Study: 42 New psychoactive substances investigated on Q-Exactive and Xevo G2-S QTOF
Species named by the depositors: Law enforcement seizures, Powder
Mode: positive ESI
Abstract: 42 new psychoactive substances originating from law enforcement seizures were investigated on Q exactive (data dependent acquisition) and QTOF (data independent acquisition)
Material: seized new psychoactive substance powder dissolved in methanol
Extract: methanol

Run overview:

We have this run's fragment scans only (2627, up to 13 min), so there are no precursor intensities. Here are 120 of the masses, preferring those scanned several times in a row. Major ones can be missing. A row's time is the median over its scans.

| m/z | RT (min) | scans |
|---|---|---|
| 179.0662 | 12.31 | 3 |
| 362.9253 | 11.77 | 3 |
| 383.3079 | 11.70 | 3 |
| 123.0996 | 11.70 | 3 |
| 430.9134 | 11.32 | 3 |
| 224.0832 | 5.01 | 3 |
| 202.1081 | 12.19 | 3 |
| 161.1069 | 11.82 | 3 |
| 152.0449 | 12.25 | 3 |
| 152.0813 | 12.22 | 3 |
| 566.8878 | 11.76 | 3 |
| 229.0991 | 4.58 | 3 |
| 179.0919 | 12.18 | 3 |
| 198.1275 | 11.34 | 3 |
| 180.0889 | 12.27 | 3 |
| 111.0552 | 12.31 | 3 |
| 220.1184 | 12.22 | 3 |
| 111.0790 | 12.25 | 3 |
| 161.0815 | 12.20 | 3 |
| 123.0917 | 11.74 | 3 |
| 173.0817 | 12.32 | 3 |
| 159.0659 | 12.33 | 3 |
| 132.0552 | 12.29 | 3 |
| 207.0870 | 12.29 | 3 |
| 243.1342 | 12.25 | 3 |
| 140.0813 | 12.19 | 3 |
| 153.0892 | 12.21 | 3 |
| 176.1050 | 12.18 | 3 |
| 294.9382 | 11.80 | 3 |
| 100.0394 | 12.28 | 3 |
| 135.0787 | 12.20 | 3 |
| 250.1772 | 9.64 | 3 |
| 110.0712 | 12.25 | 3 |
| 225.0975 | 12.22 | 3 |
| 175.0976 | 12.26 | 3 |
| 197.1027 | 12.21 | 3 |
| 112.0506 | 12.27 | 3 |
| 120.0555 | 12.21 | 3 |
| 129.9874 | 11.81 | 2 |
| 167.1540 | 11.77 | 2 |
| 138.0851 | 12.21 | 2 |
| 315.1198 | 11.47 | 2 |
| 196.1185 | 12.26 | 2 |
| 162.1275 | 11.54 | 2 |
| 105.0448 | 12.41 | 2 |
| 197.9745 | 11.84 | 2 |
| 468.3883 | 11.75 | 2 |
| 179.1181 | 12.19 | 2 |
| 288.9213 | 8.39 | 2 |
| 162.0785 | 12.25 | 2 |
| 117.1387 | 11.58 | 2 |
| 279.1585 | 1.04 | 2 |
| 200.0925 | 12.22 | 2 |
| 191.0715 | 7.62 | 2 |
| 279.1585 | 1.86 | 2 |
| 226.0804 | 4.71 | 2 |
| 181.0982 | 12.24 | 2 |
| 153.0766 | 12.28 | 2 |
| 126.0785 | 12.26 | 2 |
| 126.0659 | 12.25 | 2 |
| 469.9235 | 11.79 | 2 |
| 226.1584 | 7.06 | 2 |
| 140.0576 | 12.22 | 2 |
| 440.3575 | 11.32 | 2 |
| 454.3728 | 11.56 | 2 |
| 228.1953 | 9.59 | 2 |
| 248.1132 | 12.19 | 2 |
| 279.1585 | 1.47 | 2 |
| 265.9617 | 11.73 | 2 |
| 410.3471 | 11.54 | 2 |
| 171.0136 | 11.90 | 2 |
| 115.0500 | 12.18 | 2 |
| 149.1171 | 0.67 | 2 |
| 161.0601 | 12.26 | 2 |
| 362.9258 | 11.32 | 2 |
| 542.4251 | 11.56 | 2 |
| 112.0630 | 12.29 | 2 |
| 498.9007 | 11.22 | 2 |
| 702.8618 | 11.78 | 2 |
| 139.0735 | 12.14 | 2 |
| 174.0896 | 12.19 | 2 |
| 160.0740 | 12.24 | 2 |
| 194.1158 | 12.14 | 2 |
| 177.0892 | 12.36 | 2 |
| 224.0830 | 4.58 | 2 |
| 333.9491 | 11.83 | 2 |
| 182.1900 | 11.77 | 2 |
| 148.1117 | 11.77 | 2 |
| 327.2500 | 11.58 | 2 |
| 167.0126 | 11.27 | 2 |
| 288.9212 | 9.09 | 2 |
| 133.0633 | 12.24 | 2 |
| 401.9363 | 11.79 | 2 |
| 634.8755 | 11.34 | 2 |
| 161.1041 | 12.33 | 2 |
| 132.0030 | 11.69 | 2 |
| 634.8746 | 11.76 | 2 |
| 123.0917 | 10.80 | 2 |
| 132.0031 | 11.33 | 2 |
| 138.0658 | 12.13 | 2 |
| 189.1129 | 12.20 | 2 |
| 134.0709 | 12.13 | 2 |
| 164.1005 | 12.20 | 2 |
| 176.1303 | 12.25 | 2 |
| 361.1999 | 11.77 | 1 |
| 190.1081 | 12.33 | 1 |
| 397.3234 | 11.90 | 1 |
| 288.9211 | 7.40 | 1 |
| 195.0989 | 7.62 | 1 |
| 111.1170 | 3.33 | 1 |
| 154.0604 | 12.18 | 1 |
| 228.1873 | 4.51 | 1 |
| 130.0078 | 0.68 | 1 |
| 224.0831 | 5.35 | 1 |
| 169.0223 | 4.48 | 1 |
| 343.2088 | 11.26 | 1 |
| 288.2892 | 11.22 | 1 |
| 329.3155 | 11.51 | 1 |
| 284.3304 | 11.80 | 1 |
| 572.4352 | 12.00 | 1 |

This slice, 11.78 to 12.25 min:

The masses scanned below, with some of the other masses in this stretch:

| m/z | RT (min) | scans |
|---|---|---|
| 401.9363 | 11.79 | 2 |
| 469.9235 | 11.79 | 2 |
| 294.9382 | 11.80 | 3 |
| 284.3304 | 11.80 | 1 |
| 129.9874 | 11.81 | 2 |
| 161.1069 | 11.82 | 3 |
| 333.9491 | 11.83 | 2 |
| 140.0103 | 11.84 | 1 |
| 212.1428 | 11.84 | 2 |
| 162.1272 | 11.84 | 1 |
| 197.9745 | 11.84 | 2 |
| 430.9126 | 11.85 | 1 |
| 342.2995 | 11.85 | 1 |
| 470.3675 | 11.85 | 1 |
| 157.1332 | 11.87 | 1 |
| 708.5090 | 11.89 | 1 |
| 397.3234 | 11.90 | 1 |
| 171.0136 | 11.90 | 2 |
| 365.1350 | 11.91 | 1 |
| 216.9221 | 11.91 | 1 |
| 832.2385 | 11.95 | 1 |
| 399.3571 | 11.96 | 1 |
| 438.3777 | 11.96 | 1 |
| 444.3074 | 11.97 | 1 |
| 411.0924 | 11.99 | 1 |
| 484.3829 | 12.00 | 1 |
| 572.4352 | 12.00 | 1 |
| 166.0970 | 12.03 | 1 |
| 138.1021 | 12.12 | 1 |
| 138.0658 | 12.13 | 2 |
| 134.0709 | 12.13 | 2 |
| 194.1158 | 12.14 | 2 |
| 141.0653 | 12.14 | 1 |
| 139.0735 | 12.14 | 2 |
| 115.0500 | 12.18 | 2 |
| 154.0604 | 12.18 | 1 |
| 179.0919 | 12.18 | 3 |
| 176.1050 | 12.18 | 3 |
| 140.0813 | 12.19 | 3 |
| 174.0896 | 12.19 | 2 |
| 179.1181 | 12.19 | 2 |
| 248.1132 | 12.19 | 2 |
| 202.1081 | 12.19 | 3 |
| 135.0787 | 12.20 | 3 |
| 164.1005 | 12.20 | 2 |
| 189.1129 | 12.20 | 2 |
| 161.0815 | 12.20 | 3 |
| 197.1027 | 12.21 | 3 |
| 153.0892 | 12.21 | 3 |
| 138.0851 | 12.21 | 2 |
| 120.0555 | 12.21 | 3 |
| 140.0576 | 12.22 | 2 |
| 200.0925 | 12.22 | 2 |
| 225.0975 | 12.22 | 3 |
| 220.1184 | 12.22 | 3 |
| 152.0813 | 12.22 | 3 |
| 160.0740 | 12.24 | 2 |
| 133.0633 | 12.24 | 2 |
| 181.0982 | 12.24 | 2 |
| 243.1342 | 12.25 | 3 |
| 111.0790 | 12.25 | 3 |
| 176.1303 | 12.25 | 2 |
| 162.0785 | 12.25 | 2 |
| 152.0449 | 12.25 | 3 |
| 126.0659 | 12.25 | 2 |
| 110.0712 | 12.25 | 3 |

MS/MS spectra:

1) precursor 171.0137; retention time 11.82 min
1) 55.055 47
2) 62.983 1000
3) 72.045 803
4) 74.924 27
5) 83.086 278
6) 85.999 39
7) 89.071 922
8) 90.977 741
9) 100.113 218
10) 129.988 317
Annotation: Not annotated.

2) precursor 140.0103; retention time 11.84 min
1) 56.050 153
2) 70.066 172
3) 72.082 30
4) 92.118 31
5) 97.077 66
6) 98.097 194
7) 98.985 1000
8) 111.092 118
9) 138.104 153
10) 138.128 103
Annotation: Tentative composition C2H7NO4P+.
Peak assignments: 98.985 = H4O4P+

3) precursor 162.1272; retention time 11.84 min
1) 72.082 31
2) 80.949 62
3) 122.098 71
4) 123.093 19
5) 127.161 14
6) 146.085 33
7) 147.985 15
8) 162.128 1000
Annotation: Low-mass fragments fit 72.082 C4H10N+.

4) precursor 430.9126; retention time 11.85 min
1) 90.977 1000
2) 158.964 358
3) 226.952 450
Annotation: Reads as salt cluster ion.

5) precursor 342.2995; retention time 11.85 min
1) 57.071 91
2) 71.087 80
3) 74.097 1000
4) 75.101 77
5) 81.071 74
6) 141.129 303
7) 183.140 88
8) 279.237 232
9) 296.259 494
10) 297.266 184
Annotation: Likely formula C20H39NO3 ([M+H]+, ion C20H40NO3+).
Peak assignments: 57.071 = C4H9+; 71.087 = C5H11+; 74.097 = C4H12N+; 81.071 = C6H9+; 141.129 = C9H17O+; 296.259 = C18H34NO2+

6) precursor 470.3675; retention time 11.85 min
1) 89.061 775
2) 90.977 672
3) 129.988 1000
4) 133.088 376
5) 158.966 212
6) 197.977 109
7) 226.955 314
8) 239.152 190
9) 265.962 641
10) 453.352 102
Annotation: Likely formula C23H48O8 ([M+NH4]+, ion C23H52NO8+). Much of the strong signal is not assigned to this ion.

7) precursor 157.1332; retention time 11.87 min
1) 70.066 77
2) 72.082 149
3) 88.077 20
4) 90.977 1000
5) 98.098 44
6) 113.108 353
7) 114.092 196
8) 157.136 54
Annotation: Tentative composition C8H17N2O+. Much of the strong signal is not assigned to this ion.

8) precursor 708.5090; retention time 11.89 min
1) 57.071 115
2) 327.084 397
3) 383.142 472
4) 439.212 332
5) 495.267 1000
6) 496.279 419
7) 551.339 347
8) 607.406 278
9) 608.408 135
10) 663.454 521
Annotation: Neutral losses: C2H7N to 663.454. Low-mass fragments fit 57.071 C4H9+.

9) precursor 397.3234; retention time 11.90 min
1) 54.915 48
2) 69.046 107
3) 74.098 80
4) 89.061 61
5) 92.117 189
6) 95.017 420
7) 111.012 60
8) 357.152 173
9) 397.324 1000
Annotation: Low-mass fragments fit 89.061 C4H9O2+, 74.098 C4H12N+, 69.046 C3H5N2+.

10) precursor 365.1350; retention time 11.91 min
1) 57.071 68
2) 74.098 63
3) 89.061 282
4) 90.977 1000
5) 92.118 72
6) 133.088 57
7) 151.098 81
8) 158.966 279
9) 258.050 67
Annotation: Low-mass fragments fit 89.061 C4H9O2+, 74.098 C4H12N+, 57.071 C4H9+. Often a marker: 89.061 (polyethylene glycol unit); isomers are possible.

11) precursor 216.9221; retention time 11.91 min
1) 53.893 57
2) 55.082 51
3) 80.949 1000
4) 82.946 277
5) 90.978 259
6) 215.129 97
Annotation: Likely salt cluster ion: C2O2ClF3Na3+.

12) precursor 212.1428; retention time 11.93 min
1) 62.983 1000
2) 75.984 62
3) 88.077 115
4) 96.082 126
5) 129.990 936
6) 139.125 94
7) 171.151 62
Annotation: Low-mass fragments fit 139.125 C8H15N2+, 96.082 C6H10N+, 88.077 C4H10NO+.

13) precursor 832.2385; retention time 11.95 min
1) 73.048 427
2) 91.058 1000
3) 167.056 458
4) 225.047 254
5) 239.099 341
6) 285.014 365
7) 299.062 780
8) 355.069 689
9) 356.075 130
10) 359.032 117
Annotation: Reads as siloxane background ion.

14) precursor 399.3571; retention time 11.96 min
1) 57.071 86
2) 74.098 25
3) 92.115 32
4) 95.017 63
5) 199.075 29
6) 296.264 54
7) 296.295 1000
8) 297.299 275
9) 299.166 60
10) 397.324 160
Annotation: [M+H]+ of C23H46N2O3; a weak lead is pendecamaine, CCCCCCCCCCCCCCCC(=O)NCCC[N+](C)(C)CC(=O)[O-] or something close to it.
Peak assignments: 57.071 = C4H9+; 296.295 = C19H38NO+

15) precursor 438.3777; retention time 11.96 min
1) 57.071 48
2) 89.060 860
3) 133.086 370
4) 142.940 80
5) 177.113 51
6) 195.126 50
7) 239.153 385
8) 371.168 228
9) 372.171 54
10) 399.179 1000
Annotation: Tentative composition C23H52NO6+.

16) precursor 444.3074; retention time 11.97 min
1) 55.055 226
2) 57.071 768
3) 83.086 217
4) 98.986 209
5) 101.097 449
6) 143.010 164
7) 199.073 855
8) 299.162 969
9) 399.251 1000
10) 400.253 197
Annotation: Likely formula C20H43O7P ([M+NH4]+, ion C20H47NO7P+).
Peak assignments: 55.055 = C4H7+; 57.071 = C4H9+; 83.086 = C6H11+; 98.986 = H4O4P+; 101.097 = C6H13O+; 143.010 = C2H8O5P+; 199.073 = C6H16O5P+; 299.162 = C12H28O6P+; 399.251 = C18H40O7P+

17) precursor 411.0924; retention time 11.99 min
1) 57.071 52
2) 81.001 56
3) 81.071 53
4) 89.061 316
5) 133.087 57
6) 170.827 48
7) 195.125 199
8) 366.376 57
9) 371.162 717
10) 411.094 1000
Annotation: Low-mass fragments fit 89.061 C4H9O2+, 81.071 C6H9+, 57.071 C4H9+. Often a marker: 89.061 (polyethylene glycol unit); isomers are possible.

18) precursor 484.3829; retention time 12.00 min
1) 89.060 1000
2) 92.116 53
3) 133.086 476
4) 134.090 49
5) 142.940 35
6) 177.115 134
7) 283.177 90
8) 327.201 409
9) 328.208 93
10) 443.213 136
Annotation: Likely formula C24H50O8 ([M+NH4]+, ion C24H54NO8+).
Candidates for C24H50O8 [M+NH4]+, with the chance of each: 0.07 CCCCCCCCC(C)OCCOCCOCCOCCOCCOCCOCCO (in silico); 0.05 CCCCCCCCCCOCCOCCOCCOCCOCCOCCOCCO; 0.05 CCCCCCC(CCC)OCCOCCOCCOCCOCCOCCOCCO; 0.04 CCCCCC(CCCC)OCCOCCOCCOCCOCCOCCOCCO; 0.03 CCCCCCCC(CC)OCCOCCOCCOCCOCCOCCOCCO (in silico); 0.76 not listed
Peak assignments: 89.060 = C4H9O2+; 133.086 = C6H13O3+; 177.115 = C8H17O4+; 283.177 = C12H27O7+; 327.201 = C14H31O8+

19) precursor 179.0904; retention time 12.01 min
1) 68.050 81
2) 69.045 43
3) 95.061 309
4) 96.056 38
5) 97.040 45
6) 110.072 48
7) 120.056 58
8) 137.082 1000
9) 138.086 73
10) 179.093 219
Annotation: Low-mass fragments fit 95.061 C5H7N2+, 68.050 C4H6N+.

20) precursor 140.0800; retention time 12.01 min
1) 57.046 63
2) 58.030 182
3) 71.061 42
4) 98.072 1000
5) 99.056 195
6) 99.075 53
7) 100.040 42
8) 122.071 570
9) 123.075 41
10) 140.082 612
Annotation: Low-mass fragments fit 58.030 C2H4NO+, 57.046 C2H5N2+.

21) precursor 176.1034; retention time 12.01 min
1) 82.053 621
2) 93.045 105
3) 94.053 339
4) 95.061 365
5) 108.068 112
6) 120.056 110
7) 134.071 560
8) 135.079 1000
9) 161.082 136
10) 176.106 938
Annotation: Unknown.

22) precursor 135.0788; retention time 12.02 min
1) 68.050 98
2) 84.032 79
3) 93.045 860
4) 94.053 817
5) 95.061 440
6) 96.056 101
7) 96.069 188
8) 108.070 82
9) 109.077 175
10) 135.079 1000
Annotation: Low-mass fragments fit 95.061 C5H7N2+, 68.050 C4H6N+.

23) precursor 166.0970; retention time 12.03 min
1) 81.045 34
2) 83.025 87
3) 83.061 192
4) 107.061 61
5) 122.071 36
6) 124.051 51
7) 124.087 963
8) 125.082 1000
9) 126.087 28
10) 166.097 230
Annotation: Likely formula C8H11N3O ([M+H]+, ion C8H12N3O+).
Candidates for C8H11N3O [M+H]+, with the chance of each: 0.09 N-(2,5-dimethylpyrimidin-4-yl)acetamide, CC(=O)Nc1nc(C)ncc1C (in silico); 0.04 CC(=O)Nc1cnc(C)nc1C (in silico); 0.04 CC(=O)Nc1nc(C)cnc1C (in silico); 0.83 not listed
Peak assignments: 83.025 = C3H3N2O+; 83.061 = C4H7N2+; 107.061 = C6H7N2+; 124.051 = C5H6N3O+; 124.087 = C6H10N3+; 166.097 = precursor

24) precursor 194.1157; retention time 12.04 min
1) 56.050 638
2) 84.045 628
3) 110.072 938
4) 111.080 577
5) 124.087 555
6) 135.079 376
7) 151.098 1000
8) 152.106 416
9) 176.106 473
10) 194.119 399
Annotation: Tentative composition C11H16NO2+. A better scan would help confirm this.

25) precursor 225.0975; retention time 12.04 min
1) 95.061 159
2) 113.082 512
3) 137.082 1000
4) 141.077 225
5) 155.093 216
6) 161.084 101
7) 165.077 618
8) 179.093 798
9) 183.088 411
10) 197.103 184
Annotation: Likely formula C9H12N4O3 ([M+H]+, ion C9H13N4O3+).
Peak assignments: 95.061 = C5H7N2+; 113.082 = C4H9N4+; 137.082 = C6H9N4+; 141.077 = C5H9N4O+; 155.093 = C6H11N4O+; 161.084 = C8H9N4+; 165.077 = C7H9N4O+; 179.093 = C8H11N4O+; 183.088 = C7H11N4O2+; 197.103 = C8H13N4O2+

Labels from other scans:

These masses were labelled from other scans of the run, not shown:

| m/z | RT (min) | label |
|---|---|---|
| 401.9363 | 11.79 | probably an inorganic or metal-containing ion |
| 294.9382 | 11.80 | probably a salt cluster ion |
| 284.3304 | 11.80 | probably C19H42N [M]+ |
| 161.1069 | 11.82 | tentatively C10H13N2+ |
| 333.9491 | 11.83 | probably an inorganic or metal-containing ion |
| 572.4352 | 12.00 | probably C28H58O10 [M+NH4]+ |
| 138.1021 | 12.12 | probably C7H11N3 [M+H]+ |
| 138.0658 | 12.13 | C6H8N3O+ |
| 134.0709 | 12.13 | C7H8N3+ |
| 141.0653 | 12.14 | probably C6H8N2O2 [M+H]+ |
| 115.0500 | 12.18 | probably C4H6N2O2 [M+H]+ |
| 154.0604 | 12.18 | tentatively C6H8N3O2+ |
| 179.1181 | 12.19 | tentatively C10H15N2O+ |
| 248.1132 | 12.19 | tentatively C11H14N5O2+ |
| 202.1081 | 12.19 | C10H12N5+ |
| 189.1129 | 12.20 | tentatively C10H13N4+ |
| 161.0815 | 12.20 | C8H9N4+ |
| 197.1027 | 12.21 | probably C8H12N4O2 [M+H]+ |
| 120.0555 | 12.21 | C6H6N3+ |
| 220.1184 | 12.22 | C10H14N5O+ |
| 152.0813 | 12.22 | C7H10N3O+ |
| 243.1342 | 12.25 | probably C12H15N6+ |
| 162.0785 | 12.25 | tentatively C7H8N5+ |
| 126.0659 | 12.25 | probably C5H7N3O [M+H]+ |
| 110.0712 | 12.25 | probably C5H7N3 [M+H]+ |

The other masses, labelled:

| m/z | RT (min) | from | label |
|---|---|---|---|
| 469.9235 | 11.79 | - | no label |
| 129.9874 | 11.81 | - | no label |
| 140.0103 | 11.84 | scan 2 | tentatively C2H7NO4P+ |
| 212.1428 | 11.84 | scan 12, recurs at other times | no label (perhaps background, or a peak's tail) |
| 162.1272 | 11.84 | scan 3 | no label |
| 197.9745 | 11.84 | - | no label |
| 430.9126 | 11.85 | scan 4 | probably a salt cluster ion |
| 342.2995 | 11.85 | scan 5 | probably C20H39NO3 [M+H]+ |
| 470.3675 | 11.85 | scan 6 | probably C23H48O8 [M+NH4]+ (the spectrum may be mixed) |
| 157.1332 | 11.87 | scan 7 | tentatively C8H17N2O+ (the spectrum may be mixed) |
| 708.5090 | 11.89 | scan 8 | no label |
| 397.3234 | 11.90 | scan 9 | no label |
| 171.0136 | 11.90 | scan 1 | no label |
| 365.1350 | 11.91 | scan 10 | no label |
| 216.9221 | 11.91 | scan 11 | probably a salt cluster ion |
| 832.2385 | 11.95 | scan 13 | probably a siloxane background ion |
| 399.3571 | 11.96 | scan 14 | tentatively pendecamaine or an isomer, C23H46N2O3 [M+H]+, usually a lab contaminant |
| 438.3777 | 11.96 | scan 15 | tentatively C23H52NO6+ |
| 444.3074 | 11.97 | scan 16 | probably C20H43O7P [M+NH4]+ |
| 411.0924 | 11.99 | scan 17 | no label |
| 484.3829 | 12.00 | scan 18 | probably C24H50O8 [M+NH4]+ |
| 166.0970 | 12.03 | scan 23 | probably C8H11N3O [M+H]+ |
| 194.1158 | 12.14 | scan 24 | tentatively C11H16NO2+ |
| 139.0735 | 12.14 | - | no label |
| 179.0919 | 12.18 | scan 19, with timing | probably [M+H-H2O]+ of the molecule that gives 197.1027 (C8H12N4O2) |
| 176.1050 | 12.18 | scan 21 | no label |
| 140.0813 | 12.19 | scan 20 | no label |
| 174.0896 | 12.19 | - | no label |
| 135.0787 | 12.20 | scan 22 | no label |
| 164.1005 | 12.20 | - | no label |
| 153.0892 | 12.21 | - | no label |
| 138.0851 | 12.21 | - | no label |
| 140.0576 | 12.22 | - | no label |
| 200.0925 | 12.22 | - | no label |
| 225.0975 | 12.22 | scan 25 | probably C9H12N4O3 [M+H]+ |
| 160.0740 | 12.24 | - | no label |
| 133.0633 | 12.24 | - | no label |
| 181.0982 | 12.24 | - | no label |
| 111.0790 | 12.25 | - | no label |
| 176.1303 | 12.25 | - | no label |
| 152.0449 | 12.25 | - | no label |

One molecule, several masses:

- At 12.21 min, 2 masses probably come from one molecule, C8H12N4O2: 197.1027 [M+H]+ and 179.0919 [M+H-H2O]+.